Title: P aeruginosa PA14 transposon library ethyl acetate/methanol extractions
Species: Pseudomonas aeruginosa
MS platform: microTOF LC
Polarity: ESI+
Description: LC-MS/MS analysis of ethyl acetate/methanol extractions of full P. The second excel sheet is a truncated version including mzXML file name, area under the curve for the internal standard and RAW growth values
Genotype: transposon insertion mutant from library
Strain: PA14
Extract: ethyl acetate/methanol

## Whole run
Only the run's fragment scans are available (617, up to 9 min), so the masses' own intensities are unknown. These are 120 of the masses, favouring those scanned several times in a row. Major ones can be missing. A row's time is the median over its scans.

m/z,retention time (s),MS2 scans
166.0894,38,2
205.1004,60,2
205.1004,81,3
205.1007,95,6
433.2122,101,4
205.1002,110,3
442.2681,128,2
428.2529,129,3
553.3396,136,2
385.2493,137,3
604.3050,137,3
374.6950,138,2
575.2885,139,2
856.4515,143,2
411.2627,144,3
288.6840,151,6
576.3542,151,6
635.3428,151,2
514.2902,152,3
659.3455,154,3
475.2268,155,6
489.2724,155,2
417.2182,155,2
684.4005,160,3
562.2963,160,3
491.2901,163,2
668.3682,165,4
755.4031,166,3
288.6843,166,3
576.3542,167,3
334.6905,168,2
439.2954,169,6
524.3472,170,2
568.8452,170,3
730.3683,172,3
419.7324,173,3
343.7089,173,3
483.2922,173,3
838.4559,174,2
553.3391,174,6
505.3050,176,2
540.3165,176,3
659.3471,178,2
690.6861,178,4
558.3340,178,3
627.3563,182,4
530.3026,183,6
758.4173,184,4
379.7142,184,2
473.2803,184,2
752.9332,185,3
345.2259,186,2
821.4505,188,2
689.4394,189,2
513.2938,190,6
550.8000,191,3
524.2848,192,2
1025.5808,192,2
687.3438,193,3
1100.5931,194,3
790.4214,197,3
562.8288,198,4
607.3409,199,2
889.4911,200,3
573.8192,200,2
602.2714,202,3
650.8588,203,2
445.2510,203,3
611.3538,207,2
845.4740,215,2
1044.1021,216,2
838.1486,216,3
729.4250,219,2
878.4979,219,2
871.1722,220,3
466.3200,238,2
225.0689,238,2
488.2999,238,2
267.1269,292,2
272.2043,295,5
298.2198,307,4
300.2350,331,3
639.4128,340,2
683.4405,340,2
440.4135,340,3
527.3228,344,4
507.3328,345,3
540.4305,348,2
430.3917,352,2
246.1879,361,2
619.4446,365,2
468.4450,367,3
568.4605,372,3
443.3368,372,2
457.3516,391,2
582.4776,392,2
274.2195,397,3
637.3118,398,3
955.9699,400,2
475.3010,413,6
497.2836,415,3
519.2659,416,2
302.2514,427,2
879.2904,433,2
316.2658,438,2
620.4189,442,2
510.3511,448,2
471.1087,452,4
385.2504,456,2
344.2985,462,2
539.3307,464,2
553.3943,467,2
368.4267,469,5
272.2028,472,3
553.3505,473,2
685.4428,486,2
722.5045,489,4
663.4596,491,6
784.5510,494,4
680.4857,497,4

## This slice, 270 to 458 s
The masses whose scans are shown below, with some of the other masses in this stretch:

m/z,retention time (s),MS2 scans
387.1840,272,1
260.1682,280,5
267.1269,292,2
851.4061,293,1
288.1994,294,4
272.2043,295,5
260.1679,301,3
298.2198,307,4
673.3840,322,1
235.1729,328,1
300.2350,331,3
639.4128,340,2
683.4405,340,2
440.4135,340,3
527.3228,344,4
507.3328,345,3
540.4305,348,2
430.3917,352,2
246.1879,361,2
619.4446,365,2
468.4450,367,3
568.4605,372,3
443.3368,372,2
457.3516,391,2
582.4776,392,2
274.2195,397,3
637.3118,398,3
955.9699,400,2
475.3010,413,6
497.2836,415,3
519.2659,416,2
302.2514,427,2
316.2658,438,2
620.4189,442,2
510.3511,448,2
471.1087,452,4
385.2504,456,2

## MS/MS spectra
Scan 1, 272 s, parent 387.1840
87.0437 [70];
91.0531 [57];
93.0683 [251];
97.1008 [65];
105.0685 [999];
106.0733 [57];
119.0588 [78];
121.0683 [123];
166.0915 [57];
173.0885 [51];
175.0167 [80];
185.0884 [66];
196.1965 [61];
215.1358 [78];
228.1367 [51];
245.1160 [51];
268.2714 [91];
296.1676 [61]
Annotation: Best ion formula, uncertain: C22H27O6+.
Possible structures for C22H26O6 [M+H]+ (probability): Cc1ccc(C2OC3COC(c4ccc(C)cc4)OC3C(C(O)CO)O2)cc1 0.48; something else 0.52
Annotated peaks: m/z 245.1160 C15H17O3+; m/z 105.0685 C8H9+; m/z 97.1008 C7H13+; m/z 93.0683 C7H9+; m/z 91.0531 C7H7+; m/z 87.0437 C4H7O2+

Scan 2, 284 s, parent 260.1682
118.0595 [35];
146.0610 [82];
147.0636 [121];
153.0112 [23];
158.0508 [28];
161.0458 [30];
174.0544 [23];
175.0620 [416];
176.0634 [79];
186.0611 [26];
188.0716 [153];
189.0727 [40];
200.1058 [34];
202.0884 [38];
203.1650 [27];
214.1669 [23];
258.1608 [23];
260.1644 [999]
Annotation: Ion C16H22NO2+, likely [M+H]+ of C16H21NO2; structure open.
Possible structures for C16H21NO2 [M+H]+ (probability): 2-heptyl-3-hydroxy-4(1H)-Quinolone, CCCCCCCc1nc2ccccc2c(O)c1O 0.25; something else 0.75
Annotated peaks: m/z 202.0884 C12H12NO2+; m/z 200.1058 C13H14NO+; m/z 188.0716 C11H10NO2+; m/z 174.0544 C10H8NO2+; m/z 146.0610 C9H8NO+

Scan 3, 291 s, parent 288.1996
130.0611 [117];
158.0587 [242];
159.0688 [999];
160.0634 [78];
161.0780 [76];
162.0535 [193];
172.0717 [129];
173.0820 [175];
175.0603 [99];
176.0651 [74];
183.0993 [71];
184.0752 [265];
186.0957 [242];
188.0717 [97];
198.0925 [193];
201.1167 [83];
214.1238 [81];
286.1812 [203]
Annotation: Best ion formula, uncertain: C18H26NO2+. This scan alone may not settle the call.
Annotated peaks: m/z 214.1238 C14H16NO+; m/z 188.0717 C11H10NO2+; m/z 162.0535 C9H8NO2+; m/z 158.0587 C10H8NO+

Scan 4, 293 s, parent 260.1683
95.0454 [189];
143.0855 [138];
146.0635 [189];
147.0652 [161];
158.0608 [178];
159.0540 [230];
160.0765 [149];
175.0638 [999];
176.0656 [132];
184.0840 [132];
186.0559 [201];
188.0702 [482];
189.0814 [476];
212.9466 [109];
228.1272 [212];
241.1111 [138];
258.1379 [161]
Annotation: Likely calcium adduct ion: CaC15H26N+. This scan alone may not settle the call.

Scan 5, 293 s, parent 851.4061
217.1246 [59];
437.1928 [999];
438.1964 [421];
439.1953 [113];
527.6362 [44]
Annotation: Best ion formula, uncertain: C48H60NaO12+.
Annotated peaks: m/z 217.1246 C14H17O2+

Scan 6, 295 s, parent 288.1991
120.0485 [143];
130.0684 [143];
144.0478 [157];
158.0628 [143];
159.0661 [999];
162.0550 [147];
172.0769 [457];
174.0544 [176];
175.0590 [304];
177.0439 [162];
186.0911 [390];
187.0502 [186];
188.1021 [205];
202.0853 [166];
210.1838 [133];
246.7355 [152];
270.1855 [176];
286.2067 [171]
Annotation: Best ion formula, uncertain: C18H26NO2+.
Annotated peaks: m/z 270.1855 C18H24NO+; m/z 202.0853 C12H12NO2+; m/z 186.0911 C12H12NO+; m/z 174.0544 C10H8NO2+; m/z 172.0769 C11H10NO+; m/z 162.0550 C9H8NO2+

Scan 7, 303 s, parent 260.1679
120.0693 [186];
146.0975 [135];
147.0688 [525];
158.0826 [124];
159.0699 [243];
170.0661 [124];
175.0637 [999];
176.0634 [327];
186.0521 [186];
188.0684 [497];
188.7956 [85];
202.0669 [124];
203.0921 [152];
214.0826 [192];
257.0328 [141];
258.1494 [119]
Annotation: Ion C16H22NO2+, likely [M+H]+ of C16H21NO2; structure open.
Possible structures for C16H21NO2 [M+H]+ (probability): 2-heptyl-3-hydroxy-4(1H)-Quinolone, CCCCCCCc1nc2ccccc2c(O)c1O 0.37; something else 0.63
Annotated peaks: m/z 188.0684 C11H10NO2+; m/z 146.0975 C10H12N+

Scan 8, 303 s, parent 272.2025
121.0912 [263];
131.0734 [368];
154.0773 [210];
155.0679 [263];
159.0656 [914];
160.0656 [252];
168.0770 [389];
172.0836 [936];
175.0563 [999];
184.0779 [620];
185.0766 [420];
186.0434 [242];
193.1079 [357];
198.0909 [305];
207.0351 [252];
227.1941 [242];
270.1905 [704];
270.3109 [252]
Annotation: Ion formula C18H26NO+; adduct and structure open. This scan alone may not settle the call. Much of the strong signal is not assigned to this ion.

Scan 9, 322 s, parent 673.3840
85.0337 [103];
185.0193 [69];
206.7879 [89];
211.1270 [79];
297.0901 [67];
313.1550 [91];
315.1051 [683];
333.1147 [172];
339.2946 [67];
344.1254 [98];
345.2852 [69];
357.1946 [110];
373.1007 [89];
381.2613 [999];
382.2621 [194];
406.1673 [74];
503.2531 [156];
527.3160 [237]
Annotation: Tentatively Rha-Rha-C10-C10, CCCCCCCC(CC(=O)O)OC(=O)CC(CCCCCCC)OC1OC(C)C(O)C(O)C1OC1OC(C)C(O)C(O)C1O or a related isomer (C32H58O13, [M+Na]+).
Annotated peaks: m/z 527.3160 C26H48NaO9+; m/z 503.2531 C24H39O11+; m/z 373.1007 C12H21O13+; m/z 357.1946 C18H29O7+

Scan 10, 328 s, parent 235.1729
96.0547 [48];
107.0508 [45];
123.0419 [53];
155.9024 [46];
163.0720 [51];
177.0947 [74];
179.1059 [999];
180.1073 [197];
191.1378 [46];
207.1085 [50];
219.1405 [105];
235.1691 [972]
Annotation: Likely 3,5-Ditert-butyl-4-hydroxybenzaldehyde, CC(C)(C)c1cc(C=O)cc(C(C)(C)C)c1O (C15H22O2, [M+H]+).
Possible structures for C15H22O2 [M+H]+ (probability): 3,5-Ditert-butyl-4-hydroxybenzaldehyde, CC(C)(C)c1cc(C=O)cc(C(C)(C)C)c1O 0.89; 3,5-Di-tert-butylsalicylaldehyde, CC(C)(C)c1cc(C=O)c(O)c(C(C)(C)C)c1 0.05; something else 0.06
Annotated peaks: m/z 235.1691 C15H23O2+ precursor; m/z 219.1405 C14H19O2+; m/z 179.1059 C11H15O2+ (piece *c1cc(C=O)cc(C(C)(C)C)c1O); m/z 107.0508 C7H7O+

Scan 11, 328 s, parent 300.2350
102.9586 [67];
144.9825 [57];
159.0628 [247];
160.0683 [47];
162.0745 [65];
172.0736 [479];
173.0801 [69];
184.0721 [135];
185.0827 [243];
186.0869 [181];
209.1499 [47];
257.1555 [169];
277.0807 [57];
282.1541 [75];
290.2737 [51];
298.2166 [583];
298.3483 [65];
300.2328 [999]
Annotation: Ion formula C20H30NO+; adduct and structure open. This scan alone may not settle the call.

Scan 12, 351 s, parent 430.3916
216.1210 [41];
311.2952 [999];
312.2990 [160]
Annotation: Tentatively bis(2-hydroxyethyl)-methyl-(2-octadecanoyloxyethyl)azanium, CCCCCCCCCCCCCCCCCC(=O)OCC[N+](C)(CCO)CCO or a related isomer (C25H52NO4, [M]+).
Annotated peaks: m/z 311.2952 C20H39O2+

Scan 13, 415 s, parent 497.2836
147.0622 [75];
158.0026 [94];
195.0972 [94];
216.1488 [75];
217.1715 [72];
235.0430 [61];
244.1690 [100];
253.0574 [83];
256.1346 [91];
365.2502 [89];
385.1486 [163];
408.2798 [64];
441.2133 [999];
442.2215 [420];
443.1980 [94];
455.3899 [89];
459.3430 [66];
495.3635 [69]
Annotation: Tentatively bis(2,4-ditert-butylphenyl) hydrogen phosphate, CC(C)(C)c1ccc(OP(=O)(O)Oc2ccc(C(C)(C)C)cc2C(C)(C)C)c(C(C)(C)C)c1 (C28H43O4P, [M+Na]+). Another ion of the same compound would help confirm this.
Annotated peaks: m/z 441.2133 C24H35NaO4P+; m/z 253.0574 C10H15NaO4P+

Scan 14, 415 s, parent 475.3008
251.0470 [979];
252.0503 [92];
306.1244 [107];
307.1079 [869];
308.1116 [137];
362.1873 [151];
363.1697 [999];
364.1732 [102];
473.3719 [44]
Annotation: Appears at about the same time as scan 13, and the two masses fit one molecule, C28H43O4P, as [M+Na]+ there and [M+H]+ here. That would make the ion C28H44O4P+.
Annotated peaks: m/z 363.1697 C20H28O4P+; m/z 307.1079 C16H20O4P+

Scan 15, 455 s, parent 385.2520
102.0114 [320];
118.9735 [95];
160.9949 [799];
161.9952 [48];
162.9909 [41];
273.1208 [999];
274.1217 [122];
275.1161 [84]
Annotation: Ion C19H37N4S2+, likely [M+H]+ of C19H36N4S2; structure open.
Possible structures for C19H36N4S2 [M+H]+ (probability): 6-(dioctylamino)-1H-1,3,5-triazine-2,4-dithione, CCCCCCCCN(CCCCCCCC)c1nc(=S)[nH]c(=S)[nH]1 0.10; 6-[bis(2-ethylhexyl)amino]-1H-1,3,5-triazine-2,4-dithione, CCCCC(CC)CN(CC(CC)CCCC)c1nc(=S)[nH]c(=S)[nH]1 0.06; something else 0.84
Annotated peaks: m/z 273.1208 C11H21N4S2+; m/z 118.9735 C2H3N2S2+

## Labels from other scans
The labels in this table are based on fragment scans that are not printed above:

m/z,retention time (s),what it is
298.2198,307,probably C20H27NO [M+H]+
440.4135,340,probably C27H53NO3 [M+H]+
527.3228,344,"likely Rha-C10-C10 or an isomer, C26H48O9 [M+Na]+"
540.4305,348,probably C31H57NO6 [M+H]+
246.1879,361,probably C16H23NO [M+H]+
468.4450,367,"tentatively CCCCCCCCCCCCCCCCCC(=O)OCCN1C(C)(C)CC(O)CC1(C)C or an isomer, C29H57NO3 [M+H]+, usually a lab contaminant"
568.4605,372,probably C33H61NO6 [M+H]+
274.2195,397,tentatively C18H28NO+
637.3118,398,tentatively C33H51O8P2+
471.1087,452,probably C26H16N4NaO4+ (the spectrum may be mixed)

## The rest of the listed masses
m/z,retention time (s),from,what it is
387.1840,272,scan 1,tentatively C22H27O6+
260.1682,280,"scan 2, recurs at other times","probably C16H21NO2 [M+H]+ (perhaps background, or a peak's tail)"
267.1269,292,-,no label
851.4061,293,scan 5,tentatively C48H60NaO12+
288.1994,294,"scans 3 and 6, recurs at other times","tentatively C18H26NO2+ (perhaps background, or a peak's tail)"
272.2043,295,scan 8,probably C18H26NO+ (the spectrum may be mixed)
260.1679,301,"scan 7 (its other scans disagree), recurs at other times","probably C16H21NO2 [M+H]+ (perhaps background, or a peak's tail)"
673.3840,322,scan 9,"tentatively Rha-Rha-C10-C10 or an isomer, C32H58O13 [M+Na]+"
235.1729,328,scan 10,"likely 3,5-Ditert-butyl-4-hydroxybenzaldehyde, C15H22O2 [M+H]+, usually a lab contaminant"
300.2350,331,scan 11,probably C20H30NO+
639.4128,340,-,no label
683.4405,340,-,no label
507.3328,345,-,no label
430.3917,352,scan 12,"tentatively bis(2-hydroxyethyl)-methyl-(2-octadecanoyloxyethyl)azanium or an isomer, C25H52NO4 [M]+, usually a lab contaminant"
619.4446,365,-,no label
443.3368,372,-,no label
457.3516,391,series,"probably a PEG-type polymer or detergent, in a series 44.026 Da apart in neutral mass"
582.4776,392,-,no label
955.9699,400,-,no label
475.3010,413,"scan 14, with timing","probably [M+H]+ of the molecule that gives 497.2836 (C28H43O4P), usually a lab contaminant"
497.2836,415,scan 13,"tentatively bis(2,4-ditert-butylphenyl) hydrogen phosphate, C28H43O4P [M+Na]+, usually a lab contaminant"
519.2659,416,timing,"probably [M+2Na-H]+ of the molecule that gives 497.2836 (C28H43O4P), usually a lab contaminant"
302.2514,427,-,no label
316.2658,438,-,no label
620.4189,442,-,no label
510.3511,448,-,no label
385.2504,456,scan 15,probably C19H36N4S2 [M+H]+

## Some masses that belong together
- At 415 s, 3 masses probably come from one molecule, tentatively bis(2,4-ditert-butylphenyl) hydrogen phosphate (C28H43O4P), usually a lab contaminant: 497.2836 [M+Na]+, 475.3010 [M+H]+ and 519.2659 [M+2Na-H]+.